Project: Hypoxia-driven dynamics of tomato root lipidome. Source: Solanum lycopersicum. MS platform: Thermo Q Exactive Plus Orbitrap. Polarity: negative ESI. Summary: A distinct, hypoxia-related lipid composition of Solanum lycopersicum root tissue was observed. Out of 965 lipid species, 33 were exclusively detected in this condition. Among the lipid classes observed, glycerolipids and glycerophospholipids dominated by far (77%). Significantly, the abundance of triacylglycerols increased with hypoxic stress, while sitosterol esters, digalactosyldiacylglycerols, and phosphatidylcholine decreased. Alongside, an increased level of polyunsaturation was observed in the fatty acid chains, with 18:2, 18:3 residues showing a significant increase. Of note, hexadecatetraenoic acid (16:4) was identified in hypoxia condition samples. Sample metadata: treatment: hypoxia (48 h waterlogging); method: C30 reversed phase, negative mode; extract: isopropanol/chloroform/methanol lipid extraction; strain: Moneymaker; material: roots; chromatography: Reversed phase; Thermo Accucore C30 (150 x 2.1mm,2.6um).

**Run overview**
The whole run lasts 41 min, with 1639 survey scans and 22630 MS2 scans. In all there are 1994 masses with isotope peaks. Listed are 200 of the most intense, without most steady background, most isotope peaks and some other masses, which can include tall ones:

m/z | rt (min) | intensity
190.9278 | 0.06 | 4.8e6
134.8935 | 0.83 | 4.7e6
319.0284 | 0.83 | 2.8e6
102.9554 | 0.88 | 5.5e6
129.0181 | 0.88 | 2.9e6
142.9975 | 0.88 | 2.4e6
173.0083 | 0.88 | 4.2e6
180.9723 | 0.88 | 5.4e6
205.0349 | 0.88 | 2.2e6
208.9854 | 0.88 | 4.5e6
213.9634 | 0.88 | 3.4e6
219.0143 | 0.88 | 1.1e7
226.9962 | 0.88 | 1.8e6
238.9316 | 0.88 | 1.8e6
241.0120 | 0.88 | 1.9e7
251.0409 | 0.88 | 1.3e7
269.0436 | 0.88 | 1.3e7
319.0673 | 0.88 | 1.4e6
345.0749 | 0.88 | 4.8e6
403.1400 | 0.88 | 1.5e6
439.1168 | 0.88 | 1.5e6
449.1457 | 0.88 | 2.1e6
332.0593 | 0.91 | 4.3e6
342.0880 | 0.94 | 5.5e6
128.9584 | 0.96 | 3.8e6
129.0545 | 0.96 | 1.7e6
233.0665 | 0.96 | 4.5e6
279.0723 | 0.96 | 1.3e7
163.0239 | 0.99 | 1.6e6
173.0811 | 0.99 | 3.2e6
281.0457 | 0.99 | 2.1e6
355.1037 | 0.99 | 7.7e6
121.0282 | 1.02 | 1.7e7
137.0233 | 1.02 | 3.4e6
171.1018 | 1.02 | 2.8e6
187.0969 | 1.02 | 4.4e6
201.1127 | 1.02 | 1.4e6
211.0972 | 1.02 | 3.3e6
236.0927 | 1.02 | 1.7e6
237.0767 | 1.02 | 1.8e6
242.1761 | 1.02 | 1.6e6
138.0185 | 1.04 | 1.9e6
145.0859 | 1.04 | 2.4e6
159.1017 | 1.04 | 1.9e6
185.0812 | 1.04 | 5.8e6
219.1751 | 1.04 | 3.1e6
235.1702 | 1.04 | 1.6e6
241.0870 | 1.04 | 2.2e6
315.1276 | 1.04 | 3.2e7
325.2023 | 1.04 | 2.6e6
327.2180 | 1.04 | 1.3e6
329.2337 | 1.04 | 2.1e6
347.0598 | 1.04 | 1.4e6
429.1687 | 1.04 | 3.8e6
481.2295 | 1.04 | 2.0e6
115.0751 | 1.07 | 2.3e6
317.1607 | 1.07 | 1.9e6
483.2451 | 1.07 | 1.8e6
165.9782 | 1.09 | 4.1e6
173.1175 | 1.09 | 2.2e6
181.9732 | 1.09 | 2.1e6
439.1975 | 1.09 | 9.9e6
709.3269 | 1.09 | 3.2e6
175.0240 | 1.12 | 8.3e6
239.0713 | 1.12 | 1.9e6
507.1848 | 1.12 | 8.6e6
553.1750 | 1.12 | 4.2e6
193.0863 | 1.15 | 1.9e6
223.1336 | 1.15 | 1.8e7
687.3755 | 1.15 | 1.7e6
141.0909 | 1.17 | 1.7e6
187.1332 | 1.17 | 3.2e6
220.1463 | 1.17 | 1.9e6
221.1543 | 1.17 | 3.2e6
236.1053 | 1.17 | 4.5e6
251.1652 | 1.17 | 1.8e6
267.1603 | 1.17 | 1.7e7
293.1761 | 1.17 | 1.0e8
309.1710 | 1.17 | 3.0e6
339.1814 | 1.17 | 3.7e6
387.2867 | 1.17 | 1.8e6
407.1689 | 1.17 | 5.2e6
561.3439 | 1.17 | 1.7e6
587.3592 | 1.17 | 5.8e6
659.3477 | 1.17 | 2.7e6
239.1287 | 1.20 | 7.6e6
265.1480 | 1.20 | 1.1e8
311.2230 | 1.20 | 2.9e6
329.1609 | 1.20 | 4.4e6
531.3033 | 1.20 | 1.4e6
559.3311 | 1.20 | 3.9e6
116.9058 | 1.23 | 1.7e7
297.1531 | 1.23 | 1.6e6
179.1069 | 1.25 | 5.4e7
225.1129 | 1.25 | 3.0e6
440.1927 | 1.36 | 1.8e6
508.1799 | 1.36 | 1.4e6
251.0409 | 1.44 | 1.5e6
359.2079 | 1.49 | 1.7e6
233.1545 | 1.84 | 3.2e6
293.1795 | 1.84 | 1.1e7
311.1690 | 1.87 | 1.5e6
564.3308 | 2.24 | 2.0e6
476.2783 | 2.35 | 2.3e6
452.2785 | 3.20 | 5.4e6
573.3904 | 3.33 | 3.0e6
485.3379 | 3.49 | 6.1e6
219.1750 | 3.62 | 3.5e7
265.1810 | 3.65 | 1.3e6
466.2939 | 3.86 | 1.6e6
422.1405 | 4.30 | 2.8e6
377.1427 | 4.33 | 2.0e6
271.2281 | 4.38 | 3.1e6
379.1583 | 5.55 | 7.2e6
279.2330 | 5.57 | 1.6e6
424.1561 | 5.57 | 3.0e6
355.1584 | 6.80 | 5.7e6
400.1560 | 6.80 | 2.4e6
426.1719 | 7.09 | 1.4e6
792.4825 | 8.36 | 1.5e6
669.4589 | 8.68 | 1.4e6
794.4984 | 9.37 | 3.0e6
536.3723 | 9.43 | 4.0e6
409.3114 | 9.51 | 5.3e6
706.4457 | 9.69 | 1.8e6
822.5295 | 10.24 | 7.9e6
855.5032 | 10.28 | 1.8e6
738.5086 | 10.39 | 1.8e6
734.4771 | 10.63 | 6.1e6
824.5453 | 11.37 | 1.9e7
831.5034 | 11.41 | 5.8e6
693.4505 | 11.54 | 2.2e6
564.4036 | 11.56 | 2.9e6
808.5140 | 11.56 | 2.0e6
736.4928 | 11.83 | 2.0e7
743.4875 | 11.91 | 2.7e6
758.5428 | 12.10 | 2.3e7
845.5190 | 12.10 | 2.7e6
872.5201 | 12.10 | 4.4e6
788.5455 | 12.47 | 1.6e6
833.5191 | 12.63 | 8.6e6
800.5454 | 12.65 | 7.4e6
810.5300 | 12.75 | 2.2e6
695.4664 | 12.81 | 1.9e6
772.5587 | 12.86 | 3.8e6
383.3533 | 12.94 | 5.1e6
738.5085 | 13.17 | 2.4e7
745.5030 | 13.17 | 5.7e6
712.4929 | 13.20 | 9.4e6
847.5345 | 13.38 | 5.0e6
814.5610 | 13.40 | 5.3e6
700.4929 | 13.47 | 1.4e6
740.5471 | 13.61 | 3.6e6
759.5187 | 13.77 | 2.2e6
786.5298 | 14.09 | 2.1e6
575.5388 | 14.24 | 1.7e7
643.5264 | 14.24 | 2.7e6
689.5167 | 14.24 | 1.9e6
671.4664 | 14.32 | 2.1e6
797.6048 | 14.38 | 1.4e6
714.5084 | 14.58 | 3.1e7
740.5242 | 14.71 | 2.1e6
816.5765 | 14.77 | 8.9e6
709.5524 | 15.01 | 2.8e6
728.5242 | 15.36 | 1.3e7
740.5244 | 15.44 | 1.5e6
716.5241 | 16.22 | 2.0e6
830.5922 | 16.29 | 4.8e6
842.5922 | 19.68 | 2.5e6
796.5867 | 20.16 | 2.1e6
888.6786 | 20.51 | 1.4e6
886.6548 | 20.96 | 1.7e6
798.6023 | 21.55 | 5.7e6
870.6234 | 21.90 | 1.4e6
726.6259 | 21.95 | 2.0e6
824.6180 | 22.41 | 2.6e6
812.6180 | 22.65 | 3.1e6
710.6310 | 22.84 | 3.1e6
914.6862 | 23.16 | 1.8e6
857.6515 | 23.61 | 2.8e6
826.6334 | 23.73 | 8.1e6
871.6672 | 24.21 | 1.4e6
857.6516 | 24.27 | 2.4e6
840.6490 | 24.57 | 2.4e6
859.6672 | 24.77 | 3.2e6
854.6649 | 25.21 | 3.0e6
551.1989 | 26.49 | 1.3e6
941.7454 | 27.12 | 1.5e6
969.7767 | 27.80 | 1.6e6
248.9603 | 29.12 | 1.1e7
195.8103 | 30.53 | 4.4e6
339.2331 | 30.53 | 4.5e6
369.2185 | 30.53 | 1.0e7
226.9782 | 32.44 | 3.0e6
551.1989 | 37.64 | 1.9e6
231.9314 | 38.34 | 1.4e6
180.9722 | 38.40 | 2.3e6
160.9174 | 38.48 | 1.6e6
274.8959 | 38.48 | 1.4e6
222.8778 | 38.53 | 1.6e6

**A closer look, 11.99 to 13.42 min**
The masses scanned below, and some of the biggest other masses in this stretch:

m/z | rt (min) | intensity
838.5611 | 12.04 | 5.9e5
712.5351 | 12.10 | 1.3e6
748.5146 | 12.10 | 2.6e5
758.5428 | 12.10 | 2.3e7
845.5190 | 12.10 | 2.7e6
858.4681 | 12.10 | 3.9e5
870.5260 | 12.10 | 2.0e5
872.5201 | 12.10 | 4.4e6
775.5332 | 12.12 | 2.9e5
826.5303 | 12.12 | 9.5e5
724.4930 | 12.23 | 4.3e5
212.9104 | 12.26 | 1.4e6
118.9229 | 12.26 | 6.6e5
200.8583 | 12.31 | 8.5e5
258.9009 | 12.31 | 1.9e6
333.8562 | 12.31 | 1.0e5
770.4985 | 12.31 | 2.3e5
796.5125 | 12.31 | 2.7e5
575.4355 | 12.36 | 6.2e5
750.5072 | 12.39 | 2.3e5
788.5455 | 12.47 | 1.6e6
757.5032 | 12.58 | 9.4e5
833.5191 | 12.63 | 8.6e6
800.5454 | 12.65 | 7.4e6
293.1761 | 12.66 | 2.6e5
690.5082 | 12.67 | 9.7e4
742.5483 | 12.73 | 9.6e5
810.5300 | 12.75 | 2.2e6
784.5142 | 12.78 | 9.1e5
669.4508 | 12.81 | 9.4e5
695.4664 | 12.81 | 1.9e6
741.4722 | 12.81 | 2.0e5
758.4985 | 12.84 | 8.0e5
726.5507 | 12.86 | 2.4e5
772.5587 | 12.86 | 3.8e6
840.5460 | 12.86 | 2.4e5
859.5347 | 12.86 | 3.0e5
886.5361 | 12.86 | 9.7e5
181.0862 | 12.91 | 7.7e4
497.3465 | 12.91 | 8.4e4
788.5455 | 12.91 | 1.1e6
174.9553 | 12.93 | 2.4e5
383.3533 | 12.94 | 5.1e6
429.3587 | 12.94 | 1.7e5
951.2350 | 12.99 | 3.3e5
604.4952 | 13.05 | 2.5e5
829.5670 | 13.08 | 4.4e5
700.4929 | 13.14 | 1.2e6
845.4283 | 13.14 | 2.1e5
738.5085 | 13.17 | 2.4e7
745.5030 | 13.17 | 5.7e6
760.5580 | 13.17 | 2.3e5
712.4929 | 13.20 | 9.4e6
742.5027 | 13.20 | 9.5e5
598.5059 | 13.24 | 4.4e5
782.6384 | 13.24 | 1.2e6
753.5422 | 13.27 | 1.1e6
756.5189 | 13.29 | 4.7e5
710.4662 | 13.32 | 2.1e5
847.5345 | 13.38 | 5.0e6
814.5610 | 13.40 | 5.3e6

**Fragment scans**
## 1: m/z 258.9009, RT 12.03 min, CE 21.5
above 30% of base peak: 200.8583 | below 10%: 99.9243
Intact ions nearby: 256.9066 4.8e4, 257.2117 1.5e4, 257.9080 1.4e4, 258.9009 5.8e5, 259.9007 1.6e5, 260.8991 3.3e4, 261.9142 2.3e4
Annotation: Reads as inorganic or metal-containing ion. This scan alone may not settle the call. Estimated probability 0.78.

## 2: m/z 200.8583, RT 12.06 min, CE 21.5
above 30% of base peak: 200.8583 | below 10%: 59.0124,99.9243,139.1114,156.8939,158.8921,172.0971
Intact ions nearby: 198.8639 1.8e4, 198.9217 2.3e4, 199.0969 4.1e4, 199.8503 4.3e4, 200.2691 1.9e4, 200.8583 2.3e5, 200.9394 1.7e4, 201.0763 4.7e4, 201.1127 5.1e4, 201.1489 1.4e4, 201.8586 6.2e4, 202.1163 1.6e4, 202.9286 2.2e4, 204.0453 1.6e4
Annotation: Reads as inorganic or metal-containing ion. Estimated probability 0.80.

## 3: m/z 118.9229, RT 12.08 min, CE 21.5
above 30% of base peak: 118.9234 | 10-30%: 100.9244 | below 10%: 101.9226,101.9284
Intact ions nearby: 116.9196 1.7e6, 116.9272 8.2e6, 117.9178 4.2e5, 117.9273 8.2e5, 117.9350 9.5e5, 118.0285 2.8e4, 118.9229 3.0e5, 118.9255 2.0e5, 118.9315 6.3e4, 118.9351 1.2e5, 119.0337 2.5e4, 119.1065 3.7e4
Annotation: Reads as inorganic or metal-containing ion. Estimated probability 0.80. The spectrum may be mixed.

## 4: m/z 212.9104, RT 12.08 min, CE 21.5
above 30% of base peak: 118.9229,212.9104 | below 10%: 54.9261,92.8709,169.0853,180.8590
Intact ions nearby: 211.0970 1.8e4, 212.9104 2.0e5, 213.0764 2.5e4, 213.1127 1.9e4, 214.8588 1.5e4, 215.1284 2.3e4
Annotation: Reads as inorganic or metal-containing ion. This scan alone may not settle the call. Estimated probability 0.78.

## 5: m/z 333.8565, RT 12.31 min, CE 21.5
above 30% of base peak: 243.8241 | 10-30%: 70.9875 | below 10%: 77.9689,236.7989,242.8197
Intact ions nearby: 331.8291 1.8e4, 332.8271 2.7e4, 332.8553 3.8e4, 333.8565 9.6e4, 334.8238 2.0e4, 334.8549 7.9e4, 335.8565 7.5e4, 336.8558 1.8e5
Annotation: Reads as inorganic or metal-containing ion. Estimated probability 0.80.

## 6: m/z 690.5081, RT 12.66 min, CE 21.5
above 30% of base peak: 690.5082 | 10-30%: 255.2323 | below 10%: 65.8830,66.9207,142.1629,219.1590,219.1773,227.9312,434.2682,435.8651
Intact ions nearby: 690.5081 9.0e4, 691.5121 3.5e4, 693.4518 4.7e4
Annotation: Tentatively the lipid PE 32:0 (C37H74NO8P, [M-H]-). Estimated probability 0.53.
Assigned peaks: m/z 255.2323 C16H31O2-; m/z 434.2682 C21H41NO6P-; m/z 690.5082 C37H73NO8P- precursor

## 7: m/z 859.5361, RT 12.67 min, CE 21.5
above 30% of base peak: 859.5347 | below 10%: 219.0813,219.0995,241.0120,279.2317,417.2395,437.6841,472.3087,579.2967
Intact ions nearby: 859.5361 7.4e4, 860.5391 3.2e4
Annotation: Ion C45H80O13P-, likely [M-H]- of C45H81O13P; structure open.

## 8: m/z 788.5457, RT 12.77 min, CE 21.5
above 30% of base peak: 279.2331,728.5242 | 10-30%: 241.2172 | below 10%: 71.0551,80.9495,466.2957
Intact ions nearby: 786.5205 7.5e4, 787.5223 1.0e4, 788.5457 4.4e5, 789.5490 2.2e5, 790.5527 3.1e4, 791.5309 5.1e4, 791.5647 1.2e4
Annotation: Fragments are those of a phosphatidylcholine. Mass fits PC 15:0_18:2, C41H78NO8P, as [M+HCOO]-.
Assigned peaks: m/z 241.2172 C15H29O2-; m/z 279.2331 C18H31O2-; m/z 728.5242 C40H75NO8P- (loss of C2H4O2)

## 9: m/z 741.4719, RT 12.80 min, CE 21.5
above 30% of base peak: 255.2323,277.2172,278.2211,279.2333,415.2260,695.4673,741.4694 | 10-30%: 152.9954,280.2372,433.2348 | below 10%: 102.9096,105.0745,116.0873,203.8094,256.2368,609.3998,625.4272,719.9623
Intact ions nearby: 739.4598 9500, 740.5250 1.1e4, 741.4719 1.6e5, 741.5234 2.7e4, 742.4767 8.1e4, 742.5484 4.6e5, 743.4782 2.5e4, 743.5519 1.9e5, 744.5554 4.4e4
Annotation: The ion is C40H70O10P-. Estimated probability 0.97.
Assigned peaks: m/z 152.9954 C3H6O5P-; m/z 255.2323 C16H31O2-; m/z 277.2172 C18H29O2-; m/z 279.2333 C18H31O2-; m/z 415.2260 C21H36O6P-; m/z 433.2348 C21H38O7P-; m/z 695.4673 C39H68O8P- (loss of CH2O2); m/z 741.4694 C40H70O10P- precursor

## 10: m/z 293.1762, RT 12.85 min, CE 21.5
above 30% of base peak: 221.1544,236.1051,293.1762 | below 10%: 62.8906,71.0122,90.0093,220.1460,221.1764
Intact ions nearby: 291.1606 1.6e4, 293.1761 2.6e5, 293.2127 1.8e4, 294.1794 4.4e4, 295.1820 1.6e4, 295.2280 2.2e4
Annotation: The ion is C17H25O4-. Estimated probability 1.00.
Assigned peaks: m/z 221.1544 C14H21O2- (loss of C3H4O2); m/z 236.1051 C13H16O4-•; m/z 293.1762 C17H25O4- precursor

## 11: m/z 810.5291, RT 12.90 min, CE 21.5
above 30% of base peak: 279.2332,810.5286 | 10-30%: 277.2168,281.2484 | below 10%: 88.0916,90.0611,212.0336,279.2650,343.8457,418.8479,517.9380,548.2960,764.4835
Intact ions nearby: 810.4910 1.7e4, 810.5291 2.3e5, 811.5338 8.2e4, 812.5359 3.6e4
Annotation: Ion C44H77NO10P-, likely [M-H]- of C44H78NO10P; structure open. Estimated probability 0.93. Class: Glycerophospholipids.
Assigned peaks: m/z 277.2168 C18H29O2-; m/z 279.2332 C18H31O2-; m/z 281.2484 C18H33O2-; m/z 810.5286 C44H77NO10P- precursor

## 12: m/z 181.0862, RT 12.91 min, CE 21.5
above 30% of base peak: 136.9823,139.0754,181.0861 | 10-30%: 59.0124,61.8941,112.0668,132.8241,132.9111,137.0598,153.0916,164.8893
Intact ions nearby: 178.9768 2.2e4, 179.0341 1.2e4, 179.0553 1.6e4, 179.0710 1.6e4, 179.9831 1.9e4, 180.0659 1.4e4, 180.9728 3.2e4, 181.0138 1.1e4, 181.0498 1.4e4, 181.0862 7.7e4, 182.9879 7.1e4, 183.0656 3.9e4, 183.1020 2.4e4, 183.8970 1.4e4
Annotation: Losses from the precursor: CO to 153.0916, C2H2O to 139.0754.

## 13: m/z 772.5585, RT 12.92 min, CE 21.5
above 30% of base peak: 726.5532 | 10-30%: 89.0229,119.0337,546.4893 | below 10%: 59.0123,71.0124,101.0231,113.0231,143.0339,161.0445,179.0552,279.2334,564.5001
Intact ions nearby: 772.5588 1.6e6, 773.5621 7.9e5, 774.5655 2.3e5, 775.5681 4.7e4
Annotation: The ion is C42H78NO11-. Estimated probability 0.98.
Assigned peaks: m/z 179.0552 C6H11O6-; m/z 546.4893 C35H64NO3-; m/z 564.5001 C35H66NO4-; m/z 726.5532 C41H76NO9- (loss of CH2O2)

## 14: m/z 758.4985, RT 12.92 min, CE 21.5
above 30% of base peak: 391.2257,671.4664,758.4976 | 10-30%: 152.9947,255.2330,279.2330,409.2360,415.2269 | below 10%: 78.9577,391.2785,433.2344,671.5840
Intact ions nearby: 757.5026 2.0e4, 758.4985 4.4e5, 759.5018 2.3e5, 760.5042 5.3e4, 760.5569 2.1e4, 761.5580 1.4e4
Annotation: The ion is C40H73NO10P-. Estimated probability 1.00.
Assigned peaks: m/z 255.2330 C16H31O2-; m/z 279.2330 C18H31O2-; m/z 391.2257 C19H36O6P-; m/z 409.2360 C19H38O7P-; m/z 415.2269 C28H31O3-; m/z 671.4664 C37H68O8P- (loss of C3H5NO2); m/z 758.4976 C40H73NO10P- precursor

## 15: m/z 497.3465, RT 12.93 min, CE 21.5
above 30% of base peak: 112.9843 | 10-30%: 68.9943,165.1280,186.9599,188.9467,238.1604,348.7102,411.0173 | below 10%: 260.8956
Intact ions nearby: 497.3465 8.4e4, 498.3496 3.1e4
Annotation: Best ion formula, uncertain: C26H50NaO7-. Another ion of the same compound would help confirm this.

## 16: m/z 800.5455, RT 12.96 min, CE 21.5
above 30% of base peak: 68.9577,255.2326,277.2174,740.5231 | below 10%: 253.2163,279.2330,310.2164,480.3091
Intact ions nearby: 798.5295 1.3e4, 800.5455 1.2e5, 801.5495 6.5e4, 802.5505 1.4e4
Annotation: Level 3: PC 16:0_18:3 | C42H78NO8P | [M+HCOO]-.
Assigned peaks: m/z 255.2326 C16H31O2-; m/z 277.2174 C18H29O2-; m/z 279.2330 C18H31O2-; m/z 480.3091 C23H47NO7P-; m/z 740.5231 C41H75NO8P- (loss of C2H4O2)

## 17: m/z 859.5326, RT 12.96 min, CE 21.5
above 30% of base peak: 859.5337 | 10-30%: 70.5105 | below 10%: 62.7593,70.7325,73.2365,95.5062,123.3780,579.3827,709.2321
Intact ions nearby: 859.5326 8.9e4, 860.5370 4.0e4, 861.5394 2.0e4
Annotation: The ion is C45H80O13P-. This scan alone may not settle the call.

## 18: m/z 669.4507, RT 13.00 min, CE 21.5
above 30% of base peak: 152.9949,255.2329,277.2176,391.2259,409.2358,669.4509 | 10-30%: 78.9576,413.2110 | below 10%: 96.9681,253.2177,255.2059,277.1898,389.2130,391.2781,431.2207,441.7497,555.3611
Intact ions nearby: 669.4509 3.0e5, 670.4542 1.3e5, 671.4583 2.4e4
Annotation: Fragments are those of a phosphatidic acid. Mass fits PA 16:0_18:3, C37H67O8P, as [M-H]-.
Assigned peaks: m/z 152.9949 C3H6O5P-; m/z 255.2329 C16H31O2-; m/z 277.2176 C18H29O2-; m/z 391.2259 C19H36O6P-; m/z 409.2358 C19H38O7P-; m/z 413.2110 C21H34O6P-; m/z 431.2207 C21H36O7P-; m/z 669.4509 C37H66O8P- precursor

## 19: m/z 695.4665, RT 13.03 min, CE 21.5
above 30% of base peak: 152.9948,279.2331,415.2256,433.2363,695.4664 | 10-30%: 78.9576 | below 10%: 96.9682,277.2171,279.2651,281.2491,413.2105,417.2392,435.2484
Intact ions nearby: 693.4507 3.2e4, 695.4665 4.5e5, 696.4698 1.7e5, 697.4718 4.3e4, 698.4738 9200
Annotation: Lipid: PA 18:2_18:2 (C39H69O8P, [M-H]-).
Assigned peaks: m/z 152.9948 C3H6O5P-; m/z 277.2171 C18H29O2-; m/z 279.2331 C18H31O2-; m/z 281.2491 C18H33O2-; m/z 413.2105 C21H34O6P-; m/z 415.2256 C21H36O6P-; m/z 433.2363 C21H38O7P-; m/z 695.4664 C39H68O8P- precursor

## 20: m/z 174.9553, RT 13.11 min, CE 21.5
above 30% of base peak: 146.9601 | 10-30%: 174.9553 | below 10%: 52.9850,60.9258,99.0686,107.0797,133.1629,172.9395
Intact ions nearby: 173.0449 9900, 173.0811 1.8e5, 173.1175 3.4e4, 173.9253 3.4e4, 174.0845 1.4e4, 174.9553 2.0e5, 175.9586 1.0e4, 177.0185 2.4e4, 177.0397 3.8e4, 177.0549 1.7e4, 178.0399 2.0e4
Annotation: Reads as inorganic or metal-containing ion. This scan alone may not settle the call. Estimated probability 0.78.

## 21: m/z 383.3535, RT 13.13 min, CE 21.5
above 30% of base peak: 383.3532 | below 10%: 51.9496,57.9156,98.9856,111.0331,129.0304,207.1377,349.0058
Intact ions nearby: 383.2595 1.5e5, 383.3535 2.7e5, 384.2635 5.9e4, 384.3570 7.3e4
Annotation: Best ion formula, uncertain: C24H47O3-. This scan alone may not settle the call.

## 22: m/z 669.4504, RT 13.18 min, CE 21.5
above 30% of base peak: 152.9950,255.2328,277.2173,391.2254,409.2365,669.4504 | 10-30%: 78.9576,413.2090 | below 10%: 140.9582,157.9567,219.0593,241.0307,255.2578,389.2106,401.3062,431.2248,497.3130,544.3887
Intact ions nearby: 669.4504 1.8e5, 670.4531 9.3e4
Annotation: Fragments are those of a phosphatidic acid. Mass fits PA 16:0_18:3, C37H67O8P, as [M-H]-. Double-bond positions are not determined.
Assigned peaks: m/z 152.9950 C3H6O5P-; m/z 255.2328 C16H31O2-; m/z 277.2173 C18H29O2-; m/z 389.2106 C19H34O6P-; m/z 391.2254 C19H36O6P-; m/z 409.2365 C19H38O7P-; m/z 413.2090 C21H34O6P-; m/z 669.4504 C37H66O8P- precursor

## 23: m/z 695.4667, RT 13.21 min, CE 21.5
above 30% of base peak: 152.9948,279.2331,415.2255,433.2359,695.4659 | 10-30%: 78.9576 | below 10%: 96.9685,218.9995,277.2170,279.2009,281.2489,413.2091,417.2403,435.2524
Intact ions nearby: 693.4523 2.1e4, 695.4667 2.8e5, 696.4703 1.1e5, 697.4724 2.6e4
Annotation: The fragments point to phosphatidic acid: PA 18:2_18:2, C39H69O8P, [M-H]-.
Assigned peaks: m/z 152.9948 C3H6O5P-; m/z 277.2170 C18H29O2-; m/z 279.2331 C18H31O2-; m/z 281.2489 C18H33O2-; m/z 413.2091 C21H34O6P-; m/z 415.2255 C21H36O6P-; m/z 417.2403 C21H38O6P-; m/z 433.2359 C21H38O7P-; m/z 695.4659 C39H68O8P- precursor

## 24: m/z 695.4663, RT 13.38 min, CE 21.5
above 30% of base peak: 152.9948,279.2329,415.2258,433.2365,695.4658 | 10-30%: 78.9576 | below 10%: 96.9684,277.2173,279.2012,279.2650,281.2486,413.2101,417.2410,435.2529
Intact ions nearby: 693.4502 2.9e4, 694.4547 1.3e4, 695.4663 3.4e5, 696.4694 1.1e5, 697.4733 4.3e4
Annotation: Level 3: PA 18:2_18:2 | C39H69O8P | [M-H]-.
Assigned peaks: m/z 277.2173 C18H29O2-; m/z 279.2329 C18H31O2-; m/z 281.2486 C18H33O2-; m/z 413.2101 C21H34O6P-; m/z 415.2258 C21H36O6P-; m/z 417.2410 C21H38O6P-; m/z 433.2365 C21H38O7P-; m/z 695.4658 C39H68O8P- precursor

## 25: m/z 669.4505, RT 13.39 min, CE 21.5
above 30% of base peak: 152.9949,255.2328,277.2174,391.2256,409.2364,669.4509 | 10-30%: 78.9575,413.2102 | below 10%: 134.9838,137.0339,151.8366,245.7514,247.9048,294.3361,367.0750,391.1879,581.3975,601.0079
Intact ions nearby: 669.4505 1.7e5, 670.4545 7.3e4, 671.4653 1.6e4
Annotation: [M-H]- of PA 16:0_18:3, C37H67O8P (rule-based lipid annotation).
Assigned peaks: m/z 152.9949 C3H6O5P-; m/z 255.2328 C16H31O2-; m/z 277.2174 C18H29O2-; m/z 391.2256 C19H36O6P-; m/z 409.2364 C19H38O7P-; m/z 413.2102 C21H34O6P-; m/z 669.4509 C37H66O8P- precursor

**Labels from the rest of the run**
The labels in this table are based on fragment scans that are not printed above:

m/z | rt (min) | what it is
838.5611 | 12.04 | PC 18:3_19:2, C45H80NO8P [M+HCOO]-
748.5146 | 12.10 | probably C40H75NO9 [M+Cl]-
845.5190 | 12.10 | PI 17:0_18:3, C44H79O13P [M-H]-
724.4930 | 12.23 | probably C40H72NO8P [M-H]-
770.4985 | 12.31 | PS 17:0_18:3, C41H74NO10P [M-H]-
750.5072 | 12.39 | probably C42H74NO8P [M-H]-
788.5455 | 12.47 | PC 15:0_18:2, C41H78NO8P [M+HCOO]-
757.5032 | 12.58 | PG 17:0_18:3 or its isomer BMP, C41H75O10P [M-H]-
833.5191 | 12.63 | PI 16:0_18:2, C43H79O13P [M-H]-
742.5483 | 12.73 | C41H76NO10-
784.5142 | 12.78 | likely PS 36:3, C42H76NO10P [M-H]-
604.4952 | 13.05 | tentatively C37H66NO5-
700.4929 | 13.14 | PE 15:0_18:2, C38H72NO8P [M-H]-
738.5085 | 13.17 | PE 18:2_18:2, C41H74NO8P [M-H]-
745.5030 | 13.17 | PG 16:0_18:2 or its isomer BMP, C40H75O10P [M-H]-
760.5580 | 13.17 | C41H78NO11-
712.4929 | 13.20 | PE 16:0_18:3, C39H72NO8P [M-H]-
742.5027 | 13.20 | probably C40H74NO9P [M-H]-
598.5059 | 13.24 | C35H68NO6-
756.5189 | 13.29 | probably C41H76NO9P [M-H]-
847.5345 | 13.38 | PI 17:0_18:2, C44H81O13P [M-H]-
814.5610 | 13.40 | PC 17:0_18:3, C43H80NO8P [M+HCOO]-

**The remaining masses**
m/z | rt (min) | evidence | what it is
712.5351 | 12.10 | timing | probably [M-H]- of the molecule that gives 748.5146 (C40H75NO9)
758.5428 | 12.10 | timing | probably [M+HCOO]- of the molecule that gives 748.5146 (C40H75NO9)
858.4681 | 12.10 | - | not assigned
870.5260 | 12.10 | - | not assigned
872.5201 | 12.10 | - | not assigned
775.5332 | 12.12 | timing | probably [M+NO3]- of the molecule that gives 748.5146 (C40H75NO9)
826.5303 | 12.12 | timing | probably [M+CF3COO]- of the molecule that gives 748.5146 (C40H75NO9)
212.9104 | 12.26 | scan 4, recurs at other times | probably an inorganic or metal-containing ion (perhaps background, or a peak's tail)
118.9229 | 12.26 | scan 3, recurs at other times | probably an inorganic or metal-containing ion (perhaps background, or a peak's tail)
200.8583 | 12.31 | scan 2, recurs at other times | probably an inorganic or metal-containing ion (perhaps background, or a peak's tail)
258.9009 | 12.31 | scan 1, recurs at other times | probably an inorganic or metal-containing ion (perhaps background, or a peak's tail)
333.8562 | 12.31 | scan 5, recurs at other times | probably an inorganic or metal-containing ion (perhaps background, or a peak's tail)
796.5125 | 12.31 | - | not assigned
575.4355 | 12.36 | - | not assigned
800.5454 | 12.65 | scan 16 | PC 16:0_18:3, C42H78NO8P [M+HCOO]-
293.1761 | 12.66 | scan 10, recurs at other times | C17H25O4- (perhaps background, or a peak's tail)
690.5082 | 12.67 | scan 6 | tentatively PE 32:0, C37H74NO8P [M-H]-
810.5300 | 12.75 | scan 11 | probably C44H78NO10P [M-H]-
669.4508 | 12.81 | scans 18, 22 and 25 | PA 16:0_18:3, C37H67O8P [M-H]-
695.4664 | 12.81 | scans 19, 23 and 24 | PA 18:2_18:2, C39H69O8P [M-H]-
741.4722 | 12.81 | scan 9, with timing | probably [M+HCOO]- of the molecule that gives 695.4664 (PA 18:2_18:2)
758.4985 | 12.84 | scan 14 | C40H73NO10P-
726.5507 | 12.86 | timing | probably [M-H]- of the molecule that gives 772.5587 (C41H77NO9)
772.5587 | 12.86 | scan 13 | C42H78NO11-, which with 726.5507 and 840.5460 fits [M+HCOO]- of C41H77NO9
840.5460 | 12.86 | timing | probably [M+HCOO+HCOONa]- of the molecule that gives 772.5587 (C41H77NO9)
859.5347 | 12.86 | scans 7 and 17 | probably C45H81O13P [M-H]-
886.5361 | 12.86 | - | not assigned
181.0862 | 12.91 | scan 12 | not assigned
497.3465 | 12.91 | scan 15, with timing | tentatively C26H50NaO7-, though it may just be [M+CF3COO]- of the molecule that gives 383.3533 (tentatively C24H48O3)
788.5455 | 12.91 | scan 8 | PC 15:0_18:2, C41H78NO8P [M+HCOO]-
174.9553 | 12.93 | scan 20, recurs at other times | probably an inorganic or metal-containing ion (perhaps background, or a peak's tail)
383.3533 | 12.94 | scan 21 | tentatively C24H47O3-, which with 429.3587 fits [M-H]- of C24H48O3
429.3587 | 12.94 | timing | probably [M+HCOO]- of the molecule that gives 383.3533 (tentatively C24H48O3)
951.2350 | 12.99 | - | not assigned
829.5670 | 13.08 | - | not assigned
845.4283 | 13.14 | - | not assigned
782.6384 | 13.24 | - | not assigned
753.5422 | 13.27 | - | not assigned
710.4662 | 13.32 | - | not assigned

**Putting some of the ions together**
- At 12.10 min, 5 masses probably come from one molecule, C40H75NO9: 748.5146 [M+Cl]-, 712.5351 [M-H]-, 758.5428 [M+HCOO]-, 775.5332 [M+NO3]- and 826.5303 [M+CF3COO]-.
- At 12.81 min, 2 masses probably come from one molecule, PA 18:2_18:2 (C39H69O8P): 695.4664 [M-H]- and 741.4722 [M+HCOO]-.
- At 12.86 min, 3 masses probably come from one molecule, C41H77NO9: 772.5587 [M+HCOO]-, 726.5507 [M-H]- and 840.5460 [M+HCOO+HCOONa]-.
- At 12.94 min, 2 masses probably come from one molecule, C24H48O3: 383.3533 [M-H]- and 429.3587 [M+HCOO]-.